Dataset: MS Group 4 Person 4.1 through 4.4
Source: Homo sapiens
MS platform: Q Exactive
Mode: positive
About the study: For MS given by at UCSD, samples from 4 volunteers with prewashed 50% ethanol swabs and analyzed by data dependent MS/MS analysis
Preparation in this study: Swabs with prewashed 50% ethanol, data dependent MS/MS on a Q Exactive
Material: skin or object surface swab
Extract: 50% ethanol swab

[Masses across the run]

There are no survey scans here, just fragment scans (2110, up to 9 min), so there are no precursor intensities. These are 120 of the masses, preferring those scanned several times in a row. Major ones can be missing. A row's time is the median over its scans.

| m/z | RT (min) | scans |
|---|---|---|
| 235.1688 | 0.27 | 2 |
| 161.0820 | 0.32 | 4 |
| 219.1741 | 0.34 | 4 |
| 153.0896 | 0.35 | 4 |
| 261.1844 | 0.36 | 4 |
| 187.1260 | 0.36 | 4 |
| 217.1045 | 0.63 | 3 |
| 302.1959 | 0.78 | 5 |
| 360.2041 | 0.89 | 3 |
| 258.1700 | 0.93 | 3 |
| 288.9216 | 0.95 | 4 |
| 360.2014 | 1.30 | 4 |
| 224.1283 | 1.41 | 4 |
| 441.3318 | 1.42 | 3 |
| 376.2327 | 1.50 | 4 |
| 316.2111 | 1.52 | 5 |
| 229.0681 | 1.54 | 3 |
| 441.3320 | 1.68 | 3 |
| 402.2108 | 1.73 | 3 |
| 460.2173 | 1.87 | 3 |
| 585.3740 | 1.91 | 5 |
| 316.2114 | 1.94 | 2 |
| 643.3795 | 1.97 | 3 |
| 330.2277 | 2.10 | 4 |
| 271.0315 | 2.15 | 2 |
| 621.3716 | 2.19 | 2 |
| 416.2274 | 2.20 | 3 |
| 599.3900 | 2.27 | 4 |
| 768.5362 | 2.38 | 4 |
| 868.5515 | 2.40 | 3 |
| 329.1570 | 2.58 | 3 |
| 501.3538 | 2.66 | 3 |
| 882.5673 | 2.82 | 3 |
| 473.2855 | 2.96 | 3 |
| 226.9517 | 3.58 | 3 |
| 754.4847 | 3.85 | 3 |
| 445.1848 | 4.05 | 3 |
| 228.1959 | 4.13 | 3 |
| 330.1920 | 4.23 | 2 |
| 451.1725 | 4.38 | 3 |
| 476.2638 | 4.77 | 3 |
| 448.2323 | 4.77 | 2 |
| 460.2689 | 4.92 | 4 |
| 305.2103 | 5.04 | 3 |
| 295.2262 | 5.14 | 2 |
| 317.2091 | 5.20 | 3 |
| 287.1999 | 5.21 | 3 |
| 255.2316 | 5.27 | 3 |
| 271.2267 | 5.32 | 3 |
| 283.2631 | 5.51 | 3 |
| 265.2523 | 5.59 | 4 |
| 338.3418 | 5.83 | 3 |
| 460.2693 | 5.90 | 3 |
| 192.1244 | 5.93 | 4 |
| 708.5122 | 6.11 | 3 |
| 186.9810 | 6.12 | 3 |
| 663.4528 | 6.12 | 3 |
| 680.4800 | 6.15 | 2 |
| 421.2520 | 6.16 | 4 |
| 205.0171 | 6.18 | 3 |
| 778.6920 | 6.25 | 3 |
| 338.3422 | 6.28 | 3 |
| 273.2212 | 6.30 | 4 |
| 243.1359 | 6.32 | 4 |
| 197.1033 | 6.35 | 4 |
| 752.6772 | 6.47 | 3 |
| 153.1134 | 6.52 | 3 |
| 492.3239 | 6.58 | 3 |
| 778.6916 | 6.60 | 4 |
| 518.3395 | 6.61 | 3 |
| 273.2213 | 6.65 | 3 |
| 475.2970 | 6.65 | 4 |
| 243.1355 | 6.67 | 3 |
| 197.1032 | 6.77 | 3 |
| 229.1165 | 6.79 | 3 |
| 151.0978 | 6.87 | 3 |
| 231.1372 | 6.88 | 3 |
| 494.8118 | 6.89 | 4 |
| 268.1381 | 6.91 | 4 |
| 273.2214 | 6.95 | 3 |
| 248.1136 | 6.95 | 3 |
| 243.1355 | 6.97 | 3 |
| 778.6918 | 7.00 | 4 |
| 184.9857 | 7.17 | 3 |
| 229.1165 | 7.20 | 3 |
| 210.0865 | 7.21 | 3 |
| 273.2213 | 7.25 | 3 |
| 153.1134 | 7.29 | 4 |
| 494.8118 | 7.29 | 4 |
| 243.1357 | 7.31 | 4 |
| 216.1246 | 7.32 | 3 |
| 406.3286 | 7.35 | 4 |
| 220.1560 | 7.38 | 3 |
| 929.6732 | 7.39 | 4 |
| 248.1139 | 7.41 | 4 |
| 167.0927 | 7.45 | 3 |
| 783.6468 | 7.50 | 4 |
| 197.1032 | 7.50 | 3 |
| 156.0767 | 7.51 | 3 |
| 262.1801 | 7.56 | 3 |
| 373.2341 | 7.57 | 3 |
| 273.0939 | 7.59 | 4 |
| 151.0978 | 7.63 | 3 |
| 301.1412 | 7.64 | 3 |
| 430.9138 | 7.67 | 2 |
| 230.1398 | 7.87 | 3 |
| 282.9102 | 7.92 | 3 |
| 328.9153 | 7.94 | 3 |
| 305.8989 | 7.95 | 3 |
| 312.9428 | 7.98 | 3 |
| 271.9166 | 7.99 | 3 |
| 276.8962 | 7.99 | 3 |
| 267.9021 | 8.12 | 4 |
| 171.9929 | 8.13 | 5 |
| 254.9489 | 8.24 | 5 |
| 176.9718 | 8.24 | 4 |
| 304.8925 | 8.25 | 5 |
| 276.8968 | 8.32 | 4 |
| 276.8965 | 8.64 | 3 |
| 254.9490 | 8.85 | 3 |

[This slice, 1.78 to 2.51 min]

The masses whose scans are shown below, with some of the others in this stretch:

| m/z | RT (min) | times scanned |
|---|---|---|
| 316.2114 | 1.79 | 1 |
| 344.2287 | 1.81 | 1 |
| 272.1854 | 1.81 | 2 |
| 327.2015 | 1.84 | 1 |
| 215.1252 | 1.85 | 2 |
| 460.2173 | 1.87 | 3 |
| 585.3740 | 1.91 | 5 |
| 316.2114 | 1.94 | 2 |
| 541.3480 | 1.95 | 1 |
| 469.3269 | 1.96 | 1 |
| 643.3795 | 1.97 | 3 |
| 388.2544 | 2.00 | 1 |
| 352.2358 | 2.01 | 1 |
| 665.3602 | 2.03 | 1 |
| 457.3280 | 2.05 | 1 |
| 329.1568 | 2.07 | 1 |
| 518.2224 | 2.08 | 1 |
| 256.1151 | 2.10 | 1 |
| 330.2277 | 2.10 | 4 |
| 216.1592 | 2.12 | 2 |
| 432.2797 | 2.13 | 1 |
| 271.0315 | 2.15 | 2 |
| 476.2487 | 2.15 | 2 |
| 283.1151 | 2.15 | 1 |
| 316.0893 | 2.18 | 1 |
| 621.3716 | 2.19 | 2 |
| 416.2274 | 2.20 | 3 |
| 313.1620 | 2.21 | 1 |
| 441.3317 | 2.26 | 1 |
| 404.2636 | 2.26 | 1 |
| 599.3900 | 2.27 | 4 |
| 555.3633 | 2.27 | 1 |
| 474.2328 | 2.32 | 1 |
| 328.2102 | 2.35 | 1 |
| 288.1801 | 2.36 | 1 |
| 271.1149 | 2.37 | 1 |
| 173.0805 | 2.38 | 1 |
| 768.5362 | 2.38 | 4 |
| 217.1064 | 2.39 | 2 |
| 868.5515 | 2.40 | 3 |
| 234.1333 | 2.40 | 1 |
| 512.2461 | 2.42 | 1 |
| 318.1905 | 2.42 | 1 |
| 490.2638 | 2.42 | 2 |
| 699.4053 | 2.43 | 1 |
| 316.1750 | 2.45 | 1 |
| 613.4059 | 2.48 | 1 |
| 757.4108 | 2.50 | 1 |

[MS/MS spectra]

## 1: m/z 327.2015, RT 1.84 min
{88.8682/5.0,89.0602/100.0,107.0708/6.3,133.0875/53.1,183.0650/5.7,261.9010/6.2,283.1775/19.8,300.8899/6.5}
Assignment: Best structure, with high confidence: heptaethylene glycol, OCCOCCOCCOCCOCCOCCOCCO (C14H30O8, [M+H]+). A better scan would help confirm this.
Peaks:
- 107.0708 C4H11O3+ (piece *OCCOCCO)
- 89.0602 C4H9O2+ (piece *CCOCCO)
Structure candidates for C14H30O8 [M+H]+, most likely first:
- heptaethylene glycol, OCCOCCOCCOCCOCCOCCOCCO (0.91)
- other (0.09)

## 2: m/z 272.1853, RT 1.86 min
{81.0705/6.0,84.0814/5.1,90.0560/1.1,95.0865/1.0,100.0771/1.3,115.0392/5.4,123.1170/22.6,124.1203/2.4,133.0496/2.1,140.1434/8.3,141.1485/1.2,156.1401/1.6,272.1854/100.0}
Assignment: Tentatively COC(=O)CCC(=O)OC1CC(C)(C)NC(C)(C)C1 or a related isomer (C14H25NO4, [M+H]+).
Peaks:
- 272.1854 precursor
- 140.1434 C9H18N+
- 133.0496 C5H9O4+
- 123.1170 C9H15+
- 115.0392 C5H7O3+
- 95.0865 C7H11+
- 90.0560 C3H8NO2+
- 84.0814 C5H10N+
- 81.0705 C6H9+
Structure candidates for C14H25NO4 [M+H]+, most likely first:
- COC(=O)CCC(=O)OC1CC(C)(C)NC(C)(C)C1 (0.25)
- CC1(C)CC(OC(=O)CCCC(=O)O)CC(C)(C)N1 (0.25)
- other (0.50)

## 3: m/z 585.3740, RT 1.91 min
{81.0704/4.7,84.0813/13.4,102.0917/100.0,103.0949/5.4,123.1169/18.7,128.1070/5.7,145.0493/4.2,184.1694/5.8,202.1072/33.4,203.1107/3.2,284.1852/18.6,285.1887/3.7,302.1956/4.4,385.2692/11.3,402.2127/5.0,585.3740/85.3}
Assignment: Best ion formula, uncertain: C30H53N2O9+.
Peaks:
- 585.3740 precursor
- 402.2127 C19H32NO8+
- 385.2692 C20H37N2O5+
- 302.1956 C15H28NO5+
- 284.1852 C15H26NO4+
- 202.1072 C9H16NO4+
- 184.1694 C11H22NO+
- 145.0493 C6H9O4+
- 128.1070 C7H14NO+
- 123.1169 C9H15+
- 102.0917 C5H12NO+
- 84.0813 C5H10N+
- 81.0704 C6H9+
Structure candidates for C30H52N2O9 [M+H]+, most likely first:
- CC1(C)CC(OC(=O)CCC(=O)OC2CC(C)(C)N(CCOC(=O)CCC(=O)O)C(C)(C)C2)CC(C)(C)N1CCO (in silico) (0.10)
- other (0.90)

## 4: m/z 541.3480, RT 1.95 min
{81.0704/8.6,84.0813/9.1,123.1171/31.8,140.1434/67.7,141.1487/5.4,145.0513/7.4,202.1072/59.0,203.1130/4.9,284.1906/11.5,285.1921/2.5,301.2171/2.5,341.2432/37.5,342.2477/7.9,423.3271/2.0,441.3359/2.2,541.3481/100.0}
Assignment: Best ion formula, uncertain: C28H49N2O8+.
Peaks:
- 541.3481 precursor
- 341.2432 C18H33N2O4+
- 202.1072 C9H16NO4+
- 140.1434 C9H18N+
- 123.1171 C9H15+
- 84.0813 C5H10N+
- 81.0704 C6H9+

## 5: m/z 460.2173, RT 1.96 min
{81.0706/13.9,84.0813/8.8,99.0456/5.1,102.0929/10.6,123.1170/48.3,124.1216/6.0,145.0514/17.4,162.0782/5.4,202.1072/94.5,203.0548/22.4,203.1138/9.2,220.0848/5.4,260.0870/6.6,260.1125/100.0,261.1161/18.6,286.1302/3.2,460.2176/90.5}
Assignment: Best ion formula, uncertain: C21H34NO10+.
Peaks:
- 460.2176 precursor
- 260.1125 C11H18NO6+
- 203.0548 C8H11O6+
- 202.1072 C9H16NO4+
- 123.1170 C9H15+
- 84.0813 C5H10N+
- 81.0706 C6H9+
Structure candidates for C21H33NO10 [M+H]+, most likely first:
- CC1(C)CC(OC(=O)CCC(=O)O)CC(C)(C)N1CCOC(=O)CCC(=O)OCC(=O)O (in silico) (0.11)
- other (0.89)

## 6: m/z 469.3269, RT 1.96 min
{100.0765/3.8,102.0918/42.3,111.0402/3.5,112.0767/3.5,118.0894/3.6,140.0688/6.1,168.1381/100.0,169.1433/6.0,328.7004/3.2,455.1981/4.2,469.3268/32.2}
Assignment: By mass alone: 102.0918 C5H12NO+. Formula candidates: C25H45N2O6+ 0.49. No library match.

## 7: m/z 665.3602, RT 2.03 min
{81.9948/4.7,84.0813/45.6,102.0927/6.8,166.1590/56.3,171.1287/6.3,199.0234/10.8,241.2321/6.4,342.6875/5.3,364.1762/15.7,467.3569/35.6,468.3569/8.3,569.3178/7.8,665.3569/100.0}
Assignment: By mass alone: 166.1590 C11H20N+, 84.0813 C5H10N+. Formula: undetermined. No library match.

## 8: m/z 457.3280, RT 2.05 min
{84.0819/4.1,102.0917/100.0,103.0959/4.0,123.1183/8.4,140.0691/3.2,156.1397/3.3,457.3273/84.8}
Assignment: By mass alone: 102.0917 C5H12NO+. Formula candidates: C24H45N2O6+ 0.11. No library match.

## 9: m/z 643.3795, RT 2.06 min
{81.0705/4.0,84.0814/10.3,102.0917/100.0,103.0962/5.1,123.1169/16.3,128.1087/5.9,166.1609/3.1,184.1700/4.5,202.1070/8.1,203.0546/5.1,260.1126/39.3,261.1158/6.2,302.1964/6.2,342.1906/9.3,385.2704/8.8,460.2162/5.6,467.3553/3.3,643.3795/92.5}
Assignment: By mass alone: 123.1169 C9H15+, 102.0917 C5H12NO+, 84.0814 C5H10N+. Formula candidates: C32H55N2O11+ 0.10. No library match.

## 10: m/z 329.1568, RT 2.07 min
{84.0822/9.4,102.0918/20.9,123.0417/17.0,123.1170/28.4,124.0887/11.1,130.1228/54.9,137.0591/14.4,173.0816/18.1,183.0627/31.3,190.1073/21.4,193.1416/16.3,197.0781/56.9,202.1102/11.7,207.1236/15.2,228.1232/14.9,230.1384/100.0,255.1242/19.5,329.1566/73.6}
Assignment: By mass alone: 123.1170 C9H15+, 102.0918 C5H12NO+. Formula: undetermined. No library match.

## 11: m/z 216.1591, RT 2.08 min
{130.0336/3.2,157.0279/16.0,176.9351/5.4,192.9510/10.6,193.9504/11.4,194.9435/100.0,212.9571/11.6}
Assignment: Best ion formula, uncertain: C11H22NO3+. A better scan would help confirm this. Much of the strong signal is not assigned to this ion.

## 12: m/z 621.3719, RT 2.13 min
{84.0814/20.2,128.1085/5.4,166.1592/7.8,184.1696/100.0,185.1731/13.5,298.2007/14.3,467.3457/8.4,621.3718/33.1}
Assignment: By mass alone: 166.1592 C11H20N+, 84.0814 C5H10N+. Formula: undetermined. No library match.

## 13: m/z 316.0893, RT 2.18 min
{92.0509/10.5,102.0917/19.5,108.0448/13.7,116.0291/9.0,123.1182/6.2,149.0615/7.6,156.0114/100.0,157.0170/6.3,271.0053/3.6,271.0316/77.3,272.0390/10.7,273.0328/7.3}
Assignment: Losses from the precursor: C2H7N to 271.0316. By mass alone: 108.0448 C6H6NO+, 102.0917 C5H12NO+. Formula: undetermined. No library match.

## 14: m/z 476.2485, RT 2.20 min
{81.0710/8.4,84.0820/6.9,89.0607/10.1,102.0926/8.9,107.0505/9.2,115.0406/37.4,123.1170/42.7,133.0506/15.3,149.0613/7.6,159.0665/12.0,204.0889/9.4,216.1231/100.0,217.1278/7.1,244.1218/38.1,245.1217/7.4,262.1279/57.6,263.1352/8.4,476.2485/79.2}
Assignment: Best ion formula, uncertain: C22H38NO10+. The call may need more than this one scan.
Peaks:
- 476.2485 precursor
- 262.1279 C11H20NO6+
- 216.1231 C10H18NO4+
- 159.0665 C7H11O4+
- 133.0506 C5H9O4+
- 123.1170 C9H15+
- 89.0607 C4H9O2+
- 81.0710 C6H9+

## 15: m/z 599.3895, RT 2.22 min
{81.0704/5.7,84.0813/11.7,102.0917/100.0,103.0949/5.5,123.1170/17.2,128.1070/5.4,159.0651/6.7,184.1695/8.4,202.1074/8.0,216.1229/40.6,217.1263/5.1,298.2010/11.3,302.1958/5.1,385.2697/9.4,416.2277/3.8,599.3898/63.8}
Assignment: By mass alone: 123.1170 C9H15+, 102.0917 C5H12NO+, 84.0813 C5H10N+, 81.0704 C6H9+. Formula candidates: C31H55N2O9+ 0.38. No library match.

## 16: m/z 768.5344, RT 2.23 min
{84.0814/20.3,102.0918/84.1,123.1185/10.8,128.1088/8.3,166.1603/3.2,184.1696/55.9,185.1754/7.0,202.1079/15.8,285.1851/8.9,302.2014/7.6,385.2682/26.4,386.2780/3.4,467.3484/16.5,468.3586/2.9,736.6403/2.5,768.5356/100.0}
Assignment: By mass alone: 102.0918 C5H12NO+, 84.0814 C5H10N+. Formula: undetermined. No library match.

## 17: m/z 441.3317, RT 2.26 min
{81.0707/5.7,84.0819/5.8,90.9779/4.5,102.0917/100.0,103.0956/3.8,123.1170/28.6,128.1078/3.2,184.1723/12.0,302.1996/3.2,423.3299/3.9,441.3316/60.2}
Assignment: C24H45N2O5+; most likely C24H44N2O5 as [M+H]+. No structure assigned.
Peaks:
- 441.3316 precursor
- 123.1170 C9H15+
- 102.0917 C5H12NO+
- 84.0819 C5H10N+
- 81.0707 C6H9+
Structure candidates for C24H44N2O5 [M+H]+, most likely first:
- CC1(C)CC(OC(=O)CCC(=O)OC2CC(C)(C)N(CCO)C(C)(C)C2)CC(C)(C)N1 (in silico) (0.16)
- other (0.84)

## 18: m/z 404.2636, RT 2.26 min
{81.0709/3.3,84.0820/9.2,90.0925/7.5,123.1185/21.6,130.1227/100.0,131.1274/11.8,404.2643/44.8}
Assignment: Formula candidates: C20H38NO7+ 0.09. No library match.

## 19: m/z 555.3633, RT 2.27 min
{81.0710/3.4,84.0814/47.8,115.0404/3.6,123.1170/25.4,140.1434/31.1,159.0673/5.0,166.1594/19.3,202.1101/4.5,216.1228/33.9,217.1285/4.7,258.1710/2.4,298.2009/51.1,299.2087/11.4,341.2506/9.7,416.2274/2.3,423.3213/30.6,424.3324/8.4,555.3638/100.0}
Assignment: C29H51N2O8+; most likely C29H50N2O8 as [M+H]+. No structure assigned.
Peaks:
- 555.3638 precursor
- 424.3324 C24H44N2O4+•
- 423.3213 C24H43N2O4+
- 416.2274 C20H34NO8+
- 298.2009 C16H28NO4+
- 258.1710 C13H24NO4+
- 216.1228 C10H18NO4+
- 166.1594 C11H20N+
- 140.1434 C9H18N+
- 123.1170 C9H15+
- 84.0814 C5H10N+
- 81.0710 C6H9+

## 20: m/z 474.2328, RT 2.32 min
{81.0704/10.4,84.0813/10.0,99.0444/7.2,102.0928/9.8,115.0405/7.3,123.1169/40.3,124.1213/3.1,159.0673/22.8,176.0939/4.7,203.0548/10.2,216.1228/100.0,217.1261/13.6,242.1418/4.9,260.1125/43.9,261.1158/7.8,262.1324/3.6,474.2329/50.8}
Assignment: Best ion formula, uncertain: C22H36NO10+.
Peaks:
- 474.2329 precursor
- 260.1125 C11H18NO6+
- 216.1228 C10H18NO4+
- 203.0548 C8H11O6+
- 159.0673 C10H9NO+•
- 123.1169 C9H15+
- 99.0444 C5H7O2+
- 84.0813 C5H10N+
- 81.0704 C6H9+

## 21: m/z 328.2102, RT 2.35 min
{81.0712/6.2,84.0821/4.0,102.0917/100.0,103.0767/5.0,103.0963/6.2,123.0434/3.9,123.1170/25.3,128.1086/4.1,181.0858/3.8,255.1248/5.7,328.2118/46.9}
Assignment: By mass alone: 123.1170 C9H15+, 102.0917 C5H12NO+. Formula candidates: C17H30NO5+ 0.15. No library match.

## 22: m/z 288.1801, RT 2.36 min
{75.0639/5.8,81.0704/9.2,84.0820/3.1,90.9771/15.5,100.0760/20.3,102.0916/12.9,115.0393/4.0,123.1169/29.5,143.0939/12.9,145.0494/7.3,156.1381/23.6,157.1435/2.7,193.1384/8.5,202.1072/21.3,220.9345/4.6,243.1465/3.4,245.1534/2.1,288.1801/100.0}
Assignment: C14H26NO5+; most likely C14H25NO5 as [M+H]+. No structure assigned. A better scan would help confirm this.
Peaks:
- 288.1801 precursor
- 202.1072 C9H16NO4+ (loss of C5H10O)
- 156.1381 C9H18NO+
- 145.0494 C6H9O4+
- 123.1169 C9H15+
- 115.0393 C5H7O3+
- 102.0916 C5H12NO+
- 100.0760 C5H10NO+
- 81.0704 C6H9+

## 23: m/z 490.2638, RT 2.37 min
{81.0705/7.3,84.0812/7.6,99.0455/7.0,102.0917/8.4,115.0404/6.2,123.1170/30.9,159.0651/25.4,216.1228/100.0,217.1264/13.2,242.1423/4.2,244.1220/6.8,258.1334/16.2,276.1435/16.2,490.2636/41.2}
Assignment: By mass alone: 123.1170 C9H15+, 102.0917 C5H12NO+, 84.0812 C5H10N+, 81.0705 C6H9+. Formula: undetermined. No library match.

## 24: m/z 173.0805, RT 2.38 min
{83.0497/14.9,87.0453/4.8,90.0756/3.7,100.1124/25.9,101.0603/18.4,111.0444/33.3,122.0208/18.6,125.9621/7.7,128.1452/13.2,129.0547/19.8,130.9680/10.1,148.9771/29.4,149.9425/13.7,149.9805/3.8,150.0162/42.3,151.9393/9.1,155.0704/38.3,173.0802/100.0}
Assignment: The ion is C8H13O4+. Possibly formed in the source.

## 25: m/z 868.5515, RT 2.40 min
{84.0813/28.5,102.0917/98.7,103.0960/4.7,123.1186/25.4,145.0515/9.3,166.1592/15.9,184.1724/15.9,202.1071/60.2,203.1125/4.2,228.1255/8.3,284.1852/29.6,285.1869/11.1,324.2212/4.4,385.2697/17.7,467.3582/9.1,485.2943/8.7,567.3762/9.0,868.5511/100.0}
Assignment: By mass alone: 166.1592 C11H20N+, 102.0917 C5H12NO+, 84.0813 C5H10N+. Formula: undetermined. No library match.

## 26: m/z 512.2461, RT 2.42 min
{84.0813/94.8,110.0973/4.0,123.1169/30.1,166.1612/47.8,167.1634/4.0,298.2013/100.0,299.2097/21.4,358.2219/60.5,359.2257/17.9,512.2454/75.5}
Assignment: By mass alone: 123.1169 C9H15+, 84.0813 C5H10N+. Formula candidates: C29H38NO5S+ 0.31. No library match.

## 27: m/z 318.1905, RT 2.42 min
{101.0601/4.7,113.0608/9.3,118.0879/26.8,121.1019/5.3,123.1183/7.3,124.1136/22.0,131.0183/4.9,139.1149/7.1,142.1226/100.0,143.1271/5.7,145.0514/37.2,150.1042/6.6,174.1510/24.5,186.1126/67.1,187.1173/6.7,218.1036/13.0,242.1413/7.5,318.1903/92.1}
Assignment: Best ion formula, uncertain: C15H28NO6+. Another ion of the same compound would help confirm this.
Peaks:
- 318.1903 precursor
- 218.1036 C9H16NO5+
- 186.1126 C9H16NO3+
- 121.1019 C9H13+
- 113.0608 C6H9O2+
- 101.0601 C5H9O2+

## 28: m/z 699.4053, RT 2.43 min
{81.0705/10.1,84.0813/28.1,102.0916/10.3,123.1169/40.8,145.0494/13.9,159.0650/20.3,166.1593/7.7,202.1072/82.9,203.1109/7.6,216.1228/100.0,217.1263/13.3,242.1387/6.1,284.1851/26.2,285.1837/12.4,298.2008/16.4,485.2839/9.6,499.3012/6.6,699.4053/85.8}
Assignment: By mass alone: 166.1593 C11H20N+, 123.1169 C9H15+, 102.0916 C5H12NO+, 84.0813 C5H10N+, 81.0705 C6H9+. Formula: undetermined. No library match.

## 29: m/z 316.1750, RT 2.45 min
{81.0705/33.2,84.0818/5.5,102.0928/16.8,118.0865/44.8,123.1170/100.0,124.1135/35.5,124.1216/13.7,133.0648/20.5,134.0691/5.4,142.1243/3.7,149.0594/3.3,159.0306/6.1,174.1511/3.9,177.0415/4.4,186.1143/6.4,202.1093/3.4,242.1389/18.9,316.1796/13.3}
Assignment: Best ion formula, uncertain: C15H26NO6+.
Peaks:
- 316.1796 precursor
- 242.1389 C12H20NO4+ (loss of C3H6O2)
- 133.0648 C9H9O+
- 123.1170 C9H15+
- 81.0705 C6H9+

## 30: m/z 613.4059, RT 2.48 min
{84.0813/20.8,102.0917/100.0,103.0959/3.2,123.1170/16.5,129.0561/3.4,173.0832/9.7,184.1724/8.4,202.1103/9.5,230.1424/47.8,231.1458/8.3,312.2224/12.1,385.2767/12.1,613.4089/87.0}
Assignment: C32H57N2O9+; most likely C32H56N2O9 as [M+H]+. No structure assigned. Class: Carboxylic acids and derivatives.
Peaks:
- 613.4089 precursor
- 230.1424 C14H18N2O+•
- 123.1170 C9H15+
- 102.0917 C5H12NO+
- 84.0813 C5H10N+
Structure candidates for C32H56N2O9 [M+H]+, most likely first:
- CCOC(=O)CCC(=O)OCCN1C(C)(C)CC(OC(=O)CCC(=O)OC2CC(C)(C)N(CCO)C(C)(C)C2)CC1(C)C (in silico) (0.16)
- other (0.84)

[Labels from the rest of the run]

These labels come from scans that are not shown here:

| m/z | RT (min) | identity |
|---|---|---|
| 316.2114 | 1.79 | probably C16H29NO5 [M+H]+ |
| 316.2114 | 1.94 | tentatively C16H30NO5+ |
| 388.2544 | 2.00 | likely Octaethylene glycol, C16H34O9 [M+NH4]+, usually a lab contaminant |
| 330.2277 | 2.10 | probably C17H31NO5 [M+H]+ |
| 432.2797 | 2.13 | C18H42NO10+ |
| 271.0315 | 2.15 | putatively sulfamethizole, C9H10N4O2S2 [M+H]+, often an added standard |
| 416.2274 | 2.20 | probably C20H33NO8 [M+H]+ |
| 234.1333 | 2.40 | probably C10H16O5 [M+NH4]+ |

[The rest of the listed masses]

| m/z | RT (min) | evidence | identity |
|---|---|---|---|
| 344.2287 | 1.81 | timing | probably [M+NH4]+ of the molecule that gives 327.2015 (likely heptaethylene glycol), usually a lab contaminant |
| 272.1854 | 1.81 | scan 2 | tentatively COC(=O)CCC(=O)OC1CC(C)(C)NC(C)(C)C1 or an isomer, C14H25NO4 [M+H]+, usually a lab contaminant |
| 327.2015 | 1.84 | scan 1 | likely heptaethylene glycol, C14H30O8 [M+H]+, usually a lab contaminant |
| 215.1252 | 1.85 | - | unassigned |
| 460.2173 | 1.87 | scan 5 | tentatively C21H34NO10+ |
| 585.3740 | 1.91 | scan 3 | tentatively C30H53N2O9+ |
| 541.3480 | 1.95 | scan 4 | tentatively C28H49N2O8+ |
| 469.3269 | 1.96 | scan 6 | unassigned |
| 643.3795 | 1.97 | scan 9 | unassigned |
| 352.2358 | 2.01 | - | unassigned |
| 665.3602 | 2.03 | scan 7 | unassigned |
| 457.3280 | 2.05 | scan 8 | unassigned |
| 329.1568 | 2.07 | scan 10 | unassigned |
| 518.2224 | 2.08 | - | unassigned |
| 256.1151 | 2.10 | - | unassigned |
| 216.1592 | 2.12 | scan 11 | tentatively C11H22NO3+ (the spectrum may be mixed) |
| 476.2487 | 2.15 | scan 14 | tentatively C22H38NO10+ |
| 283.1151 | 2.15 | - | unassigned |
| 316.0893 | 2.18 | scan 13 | unassigned |
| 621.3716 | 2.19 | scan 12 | unassigned |
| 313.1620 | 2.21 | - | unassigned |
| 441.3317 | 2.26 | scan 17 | probably C24H44N2O5 [M+H]+ |
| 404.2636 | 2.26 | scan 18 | unassigned |
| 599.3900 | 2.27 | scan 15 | unassigned |
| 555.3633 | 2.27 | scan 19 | probably C29H50N2O8 [M+H]+ |
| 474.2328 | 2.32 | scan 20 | tentatively C22H36NO10+ |
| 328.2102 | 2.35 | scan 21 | unassigned |
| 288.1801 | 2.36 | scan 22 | probably C14H25NO5 [M+H]+ |
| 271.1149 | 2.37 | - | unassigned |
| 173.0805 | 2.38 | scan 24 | probably C8H13O4+ |
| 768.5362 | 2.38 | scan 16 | unassigned |
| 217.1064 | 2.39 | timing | probably [M+H]+ of the molecule that gives 234.1333 (C10H16O5) |
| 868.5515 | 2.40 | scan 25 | unassigned |
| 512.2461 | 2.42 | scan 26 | unassigned |
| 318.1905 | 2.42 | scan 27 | tentatively C15H28NO6+ |
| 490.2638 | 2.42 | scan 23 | unassigned |
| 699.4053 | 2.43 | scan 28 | unassigned |
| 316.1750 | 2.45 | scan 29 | tentatively C15H26NO6+ |
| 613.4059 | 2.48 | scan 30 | probably C32H56N2O9 [M+H]+ |
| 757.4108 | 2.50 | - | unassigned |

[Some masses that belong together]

- At 1.84 min, 2 masses probably come from one molecule, likely heptaethylene glycol (C14H30O8), usually a lab contaminant: 327.2015 [M+H]+ and 344.2287 [M+NH4]+.
- At 2.40 min, 2 masses probably come from one molecule, C10H16O5: 234.1333 [M+NH4]+ and 217.1064 [M+H]+.